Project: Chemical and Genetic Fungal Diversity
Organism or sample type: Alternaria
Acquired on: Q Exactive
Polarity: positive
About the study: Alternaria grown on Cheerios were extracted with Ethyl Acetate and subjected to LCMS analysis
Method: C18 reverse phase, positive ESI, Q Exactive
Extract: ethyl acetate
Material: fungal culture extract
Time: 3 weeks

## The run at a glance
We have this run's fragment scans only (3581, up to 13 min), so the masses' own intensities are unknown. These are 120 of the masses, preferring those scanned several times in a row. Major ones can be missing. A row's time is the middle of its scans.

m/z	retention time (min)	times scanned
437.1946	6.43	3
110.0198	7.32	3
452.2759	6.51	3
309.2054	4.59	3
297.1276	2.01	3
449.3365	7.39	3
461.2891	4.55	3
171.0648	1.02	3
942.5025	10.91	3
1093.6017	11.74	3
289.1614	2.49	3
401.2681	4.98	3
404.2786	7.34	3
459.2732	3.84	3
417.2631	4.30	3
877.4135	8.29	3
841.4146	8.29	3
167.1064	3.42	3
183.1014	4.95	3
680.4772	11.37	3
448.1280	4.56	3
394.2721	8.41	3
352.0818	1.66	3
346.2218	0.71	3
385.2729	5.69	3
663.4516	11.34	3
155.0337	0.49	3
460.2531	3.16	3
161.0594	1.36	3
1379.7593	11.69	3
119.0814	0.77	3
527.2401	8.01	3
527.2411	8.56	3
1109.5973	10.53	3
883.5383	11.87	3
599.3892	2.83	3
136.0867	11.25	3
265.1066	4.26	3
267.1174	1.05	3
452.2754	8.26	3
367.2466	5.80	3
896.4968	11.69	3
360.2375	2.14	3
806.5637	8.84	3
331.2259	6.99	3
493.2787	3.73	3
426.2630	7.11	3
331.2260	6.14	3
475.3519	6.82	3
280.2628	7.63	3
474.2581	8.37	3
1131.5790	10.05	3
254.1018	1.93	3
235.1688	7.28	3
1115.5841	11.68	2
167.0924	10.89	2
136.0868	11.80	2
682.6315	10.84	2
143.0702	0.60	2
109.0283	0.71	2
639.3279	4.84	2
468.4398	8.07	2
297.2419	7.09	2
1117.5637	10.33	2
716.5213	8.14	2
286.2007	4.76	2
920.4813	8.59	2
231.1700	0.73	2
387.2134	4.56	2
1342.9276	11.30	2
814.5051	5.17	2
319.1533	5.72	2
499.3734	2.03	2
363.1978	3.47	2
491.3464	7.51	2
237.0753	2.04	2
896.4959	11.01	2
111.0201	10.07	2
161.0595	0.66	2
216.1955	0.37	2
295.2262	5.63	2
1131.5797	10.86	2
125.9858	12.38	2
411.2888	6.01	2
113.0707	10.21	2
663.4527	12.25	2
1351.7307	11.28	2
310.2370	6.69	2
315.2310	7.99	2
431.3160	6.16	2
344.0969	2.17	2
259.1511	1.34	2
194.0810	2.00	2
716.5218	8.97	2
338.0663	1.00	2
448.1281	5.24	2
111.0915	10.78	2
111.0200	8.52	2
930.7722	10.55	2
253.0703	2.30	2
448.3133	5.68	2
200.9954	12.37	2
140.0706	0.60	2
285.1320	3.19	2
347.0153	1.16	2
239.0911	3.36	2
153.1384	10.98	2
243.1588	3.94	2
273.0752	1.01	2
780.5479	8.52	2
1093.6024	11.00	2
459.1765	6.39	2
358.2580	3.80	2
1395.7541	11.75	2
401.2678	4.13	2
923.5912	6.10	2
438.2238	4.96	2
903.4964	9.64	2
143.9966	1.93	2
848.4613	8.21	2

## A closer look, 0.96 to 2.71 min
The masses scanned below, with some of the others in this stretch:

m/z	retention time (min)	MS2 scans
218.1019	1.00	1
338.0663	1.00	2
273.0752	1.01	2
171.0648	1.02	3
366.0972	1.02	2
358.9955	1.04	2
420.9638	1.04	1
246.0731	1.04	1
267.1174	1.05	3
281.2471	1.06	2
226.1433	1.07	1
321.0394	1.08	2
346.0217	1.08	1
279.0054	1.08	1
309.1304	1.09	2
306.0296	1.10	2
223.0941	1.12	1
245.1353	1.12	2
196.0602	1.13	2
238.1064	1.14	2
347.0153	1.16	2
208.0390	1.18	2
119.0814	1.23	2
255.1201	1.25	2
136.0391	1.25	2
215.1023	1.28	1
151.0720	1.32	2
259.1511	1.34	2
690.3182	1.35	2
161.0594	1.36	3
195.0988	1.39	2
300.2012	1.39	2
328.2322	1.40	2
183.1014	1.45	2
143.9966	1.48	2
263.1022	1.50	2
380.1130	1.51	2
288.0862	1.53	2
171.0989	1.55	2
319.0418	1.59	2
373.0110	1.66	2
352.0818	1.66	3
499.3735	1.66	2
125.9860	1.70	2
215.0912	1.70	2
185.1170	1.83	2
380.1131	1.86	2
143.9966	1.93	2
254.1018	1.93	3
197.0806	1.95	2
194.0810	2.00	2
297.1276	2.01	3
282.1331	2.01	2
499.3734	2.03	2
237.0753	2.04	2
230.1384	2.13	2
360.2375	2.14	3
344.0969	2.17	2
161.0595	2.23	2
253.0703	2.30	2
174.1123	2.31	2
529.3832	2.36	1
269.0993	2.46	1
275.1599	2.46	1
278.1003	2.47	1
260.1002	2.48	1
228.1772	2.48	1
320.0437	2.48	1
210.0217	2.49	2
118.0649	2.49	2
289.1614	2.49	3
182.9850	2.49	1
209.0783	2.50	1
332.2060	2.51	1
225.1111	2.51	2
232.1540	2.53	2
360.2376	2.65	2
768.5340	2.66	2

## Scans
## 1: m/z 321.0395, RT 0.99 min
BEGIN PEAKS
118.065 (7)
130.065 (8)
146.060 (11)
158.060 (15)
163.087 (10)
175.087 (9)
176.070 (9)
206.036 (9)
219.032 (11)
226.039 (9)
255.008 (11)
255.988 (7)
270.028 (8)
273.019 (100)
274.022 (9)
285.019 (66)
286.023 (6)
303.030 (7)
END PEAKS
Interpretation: [M+H]+ of C12H14Cl2N2O4; a weak lead is NC(=O)c1ccc(C(O)C(CO)NC(=O)C(Cl)Cl)cc1 or something close to it. Estimated probability 0.51.
Possible structures for C12H14Cl2N2O4 [M+H]+ (probability):
  NC(=O)c1ccc(C(O)C(CO)NC(=O)C(Cl)Cl)cc1, p=0.36
  O=CNc1ccc(C(O)C(CO)NC(=O)C(Cl)Cl)cc1 (in silico), p=0.03
  none of these, p=0.61
Peaks:
  303.030 = C12H13Cl2N2O3+ loss of H2O
  285.019 = C12H11Cl2N2O2+ loss of 2 H2O
  273.019 = C11H11Cl2N2O2+ loss of CH4O2
  255.008 = C11H9Cl2N2O+
  219.032 = C11H8ClN2O+
  206.036 = C11H9ClNO+
  176.070 = C10H10NO2+
  175.087 = C10H11N2O+
  163.087 = C9H11N2O+
  158.060 = C10H8NO+
  146.060 = C9H8NO+
  130.065 = C9H8N+
  118.065 = C8H8N+

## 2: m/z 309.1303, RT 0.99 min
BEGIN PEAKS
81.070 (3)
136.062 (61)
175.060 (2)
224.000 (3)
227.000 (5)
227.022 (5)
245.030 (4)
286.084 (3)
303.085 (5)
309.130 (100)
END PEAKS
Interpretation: Ion formula probably C14H22NaO6+. This ion alone may not settle the call.

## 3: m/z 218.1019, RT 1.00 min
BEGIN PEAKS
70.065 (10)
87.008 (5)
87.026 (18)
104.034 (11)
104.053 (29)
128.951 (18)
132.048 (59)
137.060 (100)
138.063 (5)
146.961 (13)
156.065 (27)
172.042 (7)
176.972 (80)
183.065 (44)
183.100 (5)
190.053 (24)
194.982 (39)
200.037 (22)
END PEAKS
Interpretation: Composition C9H16NO5+; not identified further. This scan alone may not settle the call. Some main peaks are unassigned, so the spectrum may be mixed.

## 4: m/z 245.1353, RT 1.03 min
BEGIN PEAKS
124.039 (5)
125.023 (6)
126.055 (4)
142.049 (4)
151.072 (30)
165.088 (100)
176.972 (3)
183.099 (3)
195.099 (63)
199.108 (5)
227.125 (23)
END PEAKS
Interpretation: Ion formula probably C8H17N6O3+. Estimated probability 0.70.
Peaks:
  227.125 = C8H15N6O2+ loss of H2O
  195.099 = C7H11N6O+
  165.088 = C6H9N6+

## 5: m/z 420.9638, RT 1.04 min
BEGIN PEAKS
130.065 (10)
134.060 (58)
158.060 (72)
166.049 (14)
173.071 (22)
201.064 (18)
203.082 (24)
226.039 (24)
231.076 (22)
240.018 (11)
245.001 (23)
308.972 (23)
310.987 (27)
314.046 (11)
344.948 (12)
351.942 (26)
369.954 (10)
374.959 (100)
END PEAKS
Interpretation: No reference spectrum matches. Ranked ion formulas (unconfirmed): C14H11Cl2N2O7S+, score 0.18. Losses from the precursor: CH2O2 to 374.959. By mass alone: 130.065 C9H8N+.

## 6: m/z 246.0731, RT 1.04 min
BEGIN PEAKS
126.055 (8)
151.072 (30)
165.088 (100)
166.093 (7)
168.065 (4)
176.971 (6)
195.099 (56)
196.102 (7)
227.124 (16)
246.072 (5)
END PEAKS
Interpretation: Composition C11H13NNaO4+; not identified further. This ion alone may not settle the call. Some main peaks are unassigned, so the spectrum may be mixed.

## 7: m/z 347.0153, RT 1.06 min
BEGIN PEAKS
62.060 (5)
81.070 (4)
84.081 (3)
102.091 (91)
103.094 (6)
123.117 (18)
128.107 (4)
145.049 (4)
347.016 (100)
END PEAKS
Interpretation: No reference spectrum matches. Formula: undetermined. By mass alone: 123.117 C9H15+, 102.091 C5H12NO+, 62.060 C2H8NO+.

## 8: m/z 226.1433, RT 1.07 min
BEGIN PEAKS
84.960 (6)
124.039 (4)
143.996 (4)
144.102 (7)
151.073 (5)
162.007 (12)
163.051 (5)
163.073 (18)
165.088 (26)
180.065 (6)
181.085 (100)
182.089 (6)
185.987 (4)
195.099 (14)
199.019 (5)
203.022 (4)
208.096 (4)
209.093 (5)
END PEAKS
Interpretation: Ion formula probably C12H20NO3+. Estimated probability 0.71.
Peaks:
  181.085 = C10H13O3+ loss of C2H7N
  144.102 = C7H14NO2+ loss of C5H6O
  124.039 = C6H6NO2+

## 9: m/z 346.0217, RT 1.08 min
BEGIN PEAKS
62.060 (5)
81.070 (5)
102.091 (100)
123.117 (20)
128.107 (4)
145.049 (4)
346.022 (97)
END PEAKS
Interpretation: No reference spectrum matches. Formula: undetermined. By mass alone: 123.117 C9H15+, 102.091 C5H12NO+, 62.060 C2H8NO+.

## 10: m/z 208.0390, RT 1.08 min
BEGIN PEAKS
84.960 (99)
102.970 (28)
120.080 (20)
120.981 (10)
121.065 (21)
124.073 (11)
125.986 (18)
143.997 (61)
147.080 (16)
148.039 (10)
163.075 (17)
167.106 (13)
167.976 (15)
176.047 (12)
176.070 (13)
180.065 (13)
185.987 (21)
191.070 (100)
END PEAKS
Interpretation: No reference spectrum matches. Formula: undetermined.

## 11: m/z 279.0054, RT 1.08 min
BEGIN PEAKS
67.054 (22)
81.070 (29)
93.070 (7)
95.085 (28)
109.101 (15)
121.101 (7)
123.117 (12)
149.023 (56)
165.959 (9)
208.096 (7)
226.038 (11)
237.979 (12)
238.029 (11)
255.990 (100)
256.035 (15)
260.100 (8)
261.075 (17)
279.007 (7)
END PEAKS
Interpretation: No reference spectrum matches. Formula: undetermined. By mass alone: 67.054 C5H7+.

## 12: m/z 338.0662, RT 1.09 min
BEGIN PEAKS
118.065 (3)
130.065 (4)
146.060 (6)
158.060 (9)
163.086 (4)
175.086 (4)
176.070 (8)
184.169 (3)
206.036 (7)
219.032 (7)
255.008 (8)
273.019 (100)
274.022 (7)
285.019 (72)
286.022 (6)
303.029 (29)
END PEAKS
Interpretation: Comes out with scan 1, and the two masses fit one molecule, C12H14Cl2N2O4, as [M+H]+ there and [M+NH4]+ here. So this ion is probably C12H18Cl2N3O4+.
Possible structures for C12H14Cl2N2O4 [M+NH4]+ (probability):
  NC(=O)c1ccc(C(O)C(CO)NC(=O)C(Cl)Cl)cc1, p=0.18
  O=CNc1ccc(C(O)C(CO)NC(=O)C(Cl)Cl)cc1 (in silico), p=0.12
  none of these, p=0.70
Peaks:
  303.029 = C12H13Cl2N2O3+ loss of H2O + NH3
  285.019 = C12H11Cl2N2O2+ loss of 2 H2O + NH3
  273.019 = C11H11Cl2N2O2+
  255.008 = C11H9Cl2N2O+
  219.032 = C11H8ClN2O+
  206.036 = C11H9ClNO+
  176.070 = C10H10NO2+
  163.086 = C9H11N2O+
  158.060 = C10H8NO+
  146.060 = C9H8NO+

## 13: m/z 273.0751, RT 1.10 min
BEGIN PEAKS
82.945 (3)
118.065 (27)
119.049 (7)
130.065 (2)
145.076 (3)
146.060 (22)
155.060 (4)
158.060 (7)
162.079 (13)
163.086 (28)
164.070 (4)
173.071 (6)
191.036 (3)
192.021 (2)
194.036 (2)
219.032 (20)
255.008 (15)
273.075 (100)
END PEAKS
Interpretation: Probably not a sample metabolite as such: calcium adduct ion, CaC9H17N2O5+. Estimated probability 0.50.

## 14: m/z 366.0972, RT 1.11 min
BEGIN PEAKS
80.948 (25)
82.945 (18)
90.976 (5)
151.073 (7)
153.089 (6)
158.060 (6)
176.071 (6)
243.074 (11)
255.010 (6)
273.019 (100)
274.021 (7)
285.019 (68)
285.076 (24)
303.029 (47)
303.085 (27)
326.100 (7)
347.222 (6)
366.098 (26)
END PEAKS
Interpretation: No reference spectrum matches. Formula: undetermined.

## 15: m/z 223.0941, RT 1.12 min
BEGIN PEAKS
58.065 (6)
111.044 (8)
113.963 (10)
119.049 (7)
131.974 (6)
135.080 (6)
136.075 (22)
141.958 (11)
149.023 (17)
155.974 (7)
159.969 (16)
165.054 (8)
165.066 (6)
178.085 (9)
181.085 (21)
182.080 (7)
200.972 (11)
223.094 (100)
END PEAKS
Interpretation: Composition C10H16NaO4+; not identified further. This ion alone may not settle the call.

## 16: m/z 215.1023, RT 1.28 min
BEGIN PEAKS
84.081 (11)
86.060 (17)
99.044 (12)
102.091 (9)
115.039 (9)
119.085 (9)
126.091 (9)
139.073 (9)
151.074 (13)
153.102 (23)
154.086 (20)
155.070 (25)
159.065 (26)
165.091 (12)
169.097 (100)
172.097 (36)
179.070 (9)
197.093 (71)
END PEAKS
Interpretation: Likely formula C9H14N2O4 ([M+H]+, ion C9H15N2O4+). Estimated probability 0.95.
Peaks:
  197.093 = C9H13N2O3+ loss of H2O
  172.097 = C8H14NO3+ loss of HNCO
  169.097 = C8H13N2O2+ loss of CH2O2
  159.065 = C7H11O4+ loss of C2H4N2
  155.070 = C8H11O3+ loss of CH4N2O
  154.086 = C8H12NO2+ loss of CH3NO2
  153.102 = C8H13N2O+ loss of CH2O3
  126.091 = C7H12NO+ loss of C2H3NO3
  115.039 = C5H7O3+
  102.091 = C5H12NO+
  99.044 = C5H7O2+
  86.060 = C4H8NO+
  84.081 = C5H10N+

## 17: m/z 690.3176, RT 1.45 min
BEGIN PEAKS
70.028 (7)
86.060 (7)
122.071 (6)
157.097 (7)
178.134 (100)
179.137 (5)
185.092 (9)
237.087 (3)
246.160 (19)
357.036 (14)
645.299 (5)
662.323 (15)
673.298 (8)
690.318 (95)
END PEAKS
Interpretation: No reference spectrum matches. Formula: undetermined. Losses from the precursor: CO to 662.323. By mass alone: 157.097 C7H13N2O2+, 122.071 C6H8N3+, 86.060 C4H8NO+, 70.028 C3H4NO+.

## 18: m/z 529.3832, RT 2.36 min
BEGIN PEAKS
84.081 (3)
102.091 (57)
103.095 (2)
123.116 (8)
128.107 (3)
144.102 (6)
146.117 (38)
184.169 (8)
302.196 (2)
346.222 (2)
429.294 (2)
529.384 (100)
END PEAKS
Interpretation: Likely formula C28H52N2O7 ([M+H]+, ion C28H53N2O7+). Estimated probability 0.93.
Peaks:
  529.384 = C28H53N2O7+ precursor
  184.169 = C11H22NO+
  146.117 = C7H16NO2+
  144.102 = C7H14NO2+
  128.107 = C7H14NO+
  123.116 = C9H15+
  102.091 = C5H12NO+
  84.081 = C5H10N+

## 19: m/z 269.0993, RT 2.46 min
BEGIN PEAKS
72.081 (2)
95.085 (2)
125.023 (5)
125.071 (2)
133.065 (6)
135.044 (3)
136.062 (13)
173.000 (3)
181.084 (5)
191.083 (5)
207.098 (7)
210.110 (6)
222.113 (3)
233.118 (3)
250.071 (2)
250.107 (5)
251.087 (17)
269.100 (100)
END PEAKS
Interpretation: Ion formula probably C11H18NaO6+. This ion alone may not settle the call.

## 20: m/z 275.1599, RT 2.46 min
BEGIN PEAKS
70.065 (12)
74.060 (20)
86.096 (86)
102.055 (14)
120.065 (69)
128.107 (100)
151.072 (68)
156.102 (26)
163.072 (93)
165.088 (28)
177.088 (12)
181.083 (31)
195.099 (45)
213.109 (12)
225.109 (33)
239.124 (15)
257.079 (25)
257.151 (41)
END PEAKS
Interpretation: Likely formula C12H22N2O5 ([M+H]+, ion C12H23N2O5+).

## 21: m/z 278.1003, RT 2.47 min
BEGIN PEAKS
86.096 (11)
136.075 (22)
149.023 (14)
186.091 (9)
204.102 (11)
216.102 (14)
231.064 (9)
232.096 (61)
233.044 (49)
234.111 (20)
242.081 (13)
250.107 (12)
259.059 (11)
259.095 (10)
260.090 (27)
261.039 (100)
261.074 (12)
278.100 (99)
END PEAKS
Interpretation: Ion formula probably C12H17NNaO5+. This scan alone may not settle the call.

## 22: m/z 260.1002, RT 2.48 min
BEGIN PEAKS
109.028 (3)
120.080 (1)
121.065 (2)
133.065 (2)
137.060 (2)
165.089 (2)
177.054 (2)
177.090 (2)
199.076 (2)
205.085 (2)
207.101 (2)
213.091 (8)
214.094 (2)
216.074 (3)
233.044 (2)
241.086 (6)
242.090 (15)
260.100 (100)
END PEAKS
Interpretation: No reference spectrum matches. Formula: undetermined. Losses from the precursor: H2O to 242.090. By mass alone: 121.065 C8H9O+, 120.080 C8H10N+, 109.028 C6H5O2+.

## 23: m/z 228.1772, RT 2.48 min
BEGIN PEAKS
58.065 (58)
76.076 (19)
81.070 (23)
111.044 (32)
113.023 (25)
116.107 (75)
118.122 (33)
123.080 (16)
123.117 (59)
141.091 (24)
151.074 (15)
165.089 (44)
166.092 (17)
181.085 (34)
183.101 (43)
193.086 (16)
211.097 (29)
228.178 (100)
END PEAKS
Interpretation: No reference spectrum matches. Formula: undetermined. By mass alone: 123.117 C9H15+, 81.070 C6H9+, 58.065 C3H8N+.

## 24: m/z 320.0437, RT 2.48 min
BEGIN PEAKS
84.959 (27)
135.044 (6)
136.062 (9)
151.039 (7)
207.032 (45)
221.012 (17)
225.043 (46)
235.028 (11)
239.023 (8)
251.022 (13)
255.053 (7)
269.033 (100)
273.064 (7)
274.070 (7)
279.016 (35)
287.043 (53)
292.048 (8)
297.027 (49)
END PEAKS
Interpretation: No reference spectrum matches. Formula: undetermined. By mass alone: 136.062 C5H6N5+.

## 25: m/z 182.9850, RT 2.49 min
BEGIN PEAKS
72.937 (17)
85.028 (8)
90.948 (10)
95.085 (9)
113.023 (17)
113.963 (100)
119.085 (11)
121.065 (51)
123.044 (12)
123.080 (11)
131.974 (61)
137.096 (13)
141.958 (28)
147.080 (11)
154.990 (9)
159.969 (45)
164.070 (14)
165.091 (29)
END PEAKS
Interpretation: Probably not a sample metabolite as such: iron adduct ion, FeC5H7N2O2+. This scan alone may not settle the call. Estimated probability 0.92.

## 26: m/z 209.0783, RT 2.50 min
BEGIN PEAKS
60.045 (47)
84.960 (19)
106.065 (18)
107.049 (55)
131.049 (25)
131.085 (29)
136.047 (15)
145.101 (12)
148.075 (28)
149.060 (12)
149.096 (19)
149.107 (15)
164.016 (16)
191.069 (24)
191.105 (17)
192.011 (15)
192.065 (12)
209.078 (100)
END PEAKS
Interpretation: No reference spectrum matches. Formula: undetermined. By mass alone: 106.065 C7H8N+, 60.045 C2H6NO+.

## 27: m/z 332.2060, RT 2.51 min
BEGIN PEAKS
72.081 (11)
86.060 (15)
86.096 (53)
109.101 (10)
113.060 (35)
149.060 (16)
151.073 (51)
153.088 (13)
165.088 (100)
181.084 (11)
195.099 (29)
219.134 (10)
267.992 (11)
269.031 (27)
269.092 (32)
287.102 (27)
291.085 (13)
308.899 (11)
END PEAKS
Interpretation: Ion formula probably C16H30NO6+. This scan alone may not settle the call. Some main peaks are unassigned, so the spectrum may be mixed.

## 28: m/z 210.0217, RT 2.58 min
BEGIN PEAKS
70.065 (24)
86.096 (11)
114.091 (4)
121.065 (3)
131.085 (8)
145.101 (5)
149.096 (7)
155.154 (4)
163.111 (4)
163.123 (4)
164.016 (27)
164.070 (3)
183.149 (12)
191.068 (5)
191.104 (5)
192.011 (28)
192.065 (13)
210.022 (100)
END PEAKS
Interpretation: Ion formula probably C9H8NO3S+.

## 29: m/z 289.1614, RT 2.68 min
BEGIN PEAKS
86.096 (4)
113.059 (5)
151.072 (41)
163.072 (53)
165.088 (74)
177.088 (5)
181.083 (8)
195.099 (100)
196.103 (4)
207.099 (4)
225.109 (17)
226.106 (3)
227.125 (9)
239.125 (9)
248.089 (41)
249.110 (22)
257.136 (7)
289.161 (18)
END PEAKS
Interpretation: Ion formula probably C10H21N6O4+.

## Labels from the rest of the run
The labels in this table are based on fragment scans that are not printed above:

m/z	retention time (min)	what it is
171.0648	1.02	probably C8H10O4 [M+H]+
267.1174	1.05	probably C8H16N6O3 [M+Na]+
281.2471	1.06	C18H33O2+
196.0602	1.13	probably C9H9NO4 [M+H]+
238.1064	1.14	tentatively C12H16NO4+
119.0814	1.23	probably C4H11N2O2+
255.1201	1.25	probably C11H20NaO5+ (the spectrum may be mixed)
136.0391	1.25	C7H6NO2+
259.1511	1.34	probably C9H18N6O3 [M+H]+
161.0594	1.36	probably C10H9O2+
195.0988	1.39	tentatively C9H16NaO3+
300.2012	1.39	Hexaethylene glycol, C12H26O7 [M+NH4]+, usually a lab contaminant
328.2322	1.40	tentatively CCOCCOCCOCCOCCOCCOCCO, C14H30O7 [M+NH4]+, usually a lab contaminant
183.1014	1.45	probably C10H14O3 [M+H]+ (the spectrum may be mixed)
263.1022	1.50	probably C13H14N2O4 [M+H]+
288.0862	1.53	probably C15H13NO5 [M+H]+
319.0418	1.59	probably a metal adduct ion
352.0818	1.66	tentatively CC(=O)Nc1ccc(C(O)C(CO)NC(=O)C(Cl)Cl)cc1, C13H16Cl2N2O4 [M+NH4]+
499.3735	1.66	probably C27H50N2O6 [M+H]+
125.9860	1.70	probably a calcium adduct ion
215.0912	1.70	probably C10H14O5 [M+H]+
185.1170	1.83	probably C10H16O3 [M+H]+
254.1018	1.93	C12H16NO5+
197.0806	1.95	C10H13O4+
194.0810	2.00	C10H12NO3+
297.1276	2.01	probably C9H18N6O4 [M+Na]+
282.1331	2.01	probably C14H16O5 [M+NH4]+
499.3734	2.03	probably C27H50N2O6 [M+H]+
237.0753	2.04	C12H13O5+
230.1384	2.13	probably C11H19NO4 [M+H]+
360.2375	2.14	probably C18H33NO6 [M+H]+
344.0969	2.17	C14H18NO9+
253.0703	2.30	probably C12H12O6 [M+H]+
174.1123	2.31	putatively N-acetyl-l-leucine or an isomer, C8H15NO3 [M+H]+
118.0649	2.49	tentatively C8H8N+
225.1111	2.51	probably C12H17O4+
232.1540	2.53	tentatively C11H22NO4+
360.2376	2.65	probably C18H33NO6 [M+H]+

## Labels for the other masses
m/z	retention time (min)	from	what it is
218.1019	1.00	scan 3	probably C9H16NO5+ (the spectrum may be mixed)
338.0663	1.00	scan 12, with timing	probably [M+NH4]+ of the molecule that gives 321.0394 (tentatively NC(=O)c1ccc(C(O)C(CO)NC(=O)C(Cl)Cl)cc1 or an isomer)
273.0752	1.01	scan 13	probably a calcium adduct ion
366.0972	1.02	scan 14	no label
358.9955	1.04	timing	probably [M+K]+ of the molecule that gives 321.0394 (tentatively NC(=O)c1ccc(C(O)C(CO)NC(=O)C(Cl)Cl)cc1 or an isomer)
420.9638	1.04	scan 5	no label
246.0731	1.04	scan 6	probably C11H13NNaO4+ (the spectrum may be mixed)
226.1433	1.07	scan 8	tentatively C12H20NO3+
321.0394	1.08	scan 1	tentatively NC(=O)c1ccc(C(O)C(CO)NC(=O)C(Cl)Cl)cc1 or an isomer, C12H14Cl2N2O4 [M+H]+
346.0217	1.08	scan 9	no label
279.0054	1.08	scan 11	no label
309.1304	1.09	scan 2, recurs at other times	tentatively C14H22NaO6+ (perhaps background, or a peak's tail)
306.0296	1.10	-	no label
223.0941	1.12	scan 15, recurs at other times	probably C10H16NaO4+ (perhaps background, or a peak's tail)
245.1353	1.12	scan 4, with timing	probably [M+H]+ of the molecule that gives 267.1174 (C8H16N6O3)
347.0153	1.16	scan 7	no label
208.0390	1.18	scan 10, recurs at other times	no label (perhaps background, or a peak's tail)
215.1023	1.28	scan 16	probably C9H14N2O4 [M+H]+
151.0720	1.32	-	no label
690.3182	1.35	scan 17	no label
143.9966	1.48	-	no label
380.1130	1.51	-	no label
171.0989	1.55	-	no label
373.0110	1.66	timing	probably [M+K]+ of the molecule that gives 352.0818 (tentatively CC(=O)Nc1ccc(C(O)C(CO)NC(=O)C(Cl)Cl)cc1)
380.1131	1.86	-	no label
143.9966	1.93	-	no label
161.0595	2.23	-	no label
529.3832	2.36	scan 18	probably C28H52N2O7 [M+H]+
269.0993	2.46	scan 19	tentatively C11H18NaO6+
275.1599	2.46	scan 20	probably C12H22N2O5 [M+H]+
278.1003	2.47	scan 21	tentatively C12H17NNaO5+
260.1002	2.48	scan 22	no label
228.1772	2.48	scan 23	no label
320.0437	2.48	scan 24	no label
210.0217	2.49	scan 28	tentatively C9H8NO3S+
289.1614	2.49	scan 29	tentatively C10H21N6O4+
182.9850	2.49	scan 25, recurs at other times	probably an iron adduct ion (perhaps background, or a peak's tail)
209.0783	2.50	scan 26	no label
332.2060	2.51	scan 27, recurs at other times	tentatively C16H30NO6+ (the spectrum may be mixed) (perhaps background, or a peak's tail)
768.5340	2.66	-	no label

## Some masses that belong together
- At 1.05 min, 2 masses probably come from one molecule, C8H16N6O3: 267.1174 [M+Na]+ and 245.1353 [M+H]+.
- At 1.08 min, 3 masses probably come from one molecule, tentatively NC(=O)c1ccc(C(O)C(CO)NC(=O)C(Cl)Cl)cc1 or an isomer (C12H14Cl2N2O4): 321.0394 [M+H]+, 338.0663 [M+NH4]+ and 358.9955 [M+K]+.
- At 1.66 min, 2 masses probably come from one molecule, tentatively CC(=O)Nc1ccc(C(O)C(CO)NC(=O)C(Cl)Cl)cc1 (C13H16Cl2N2O4): 352.0818 [M+NH4]+ and 373.0110 [M+K]+.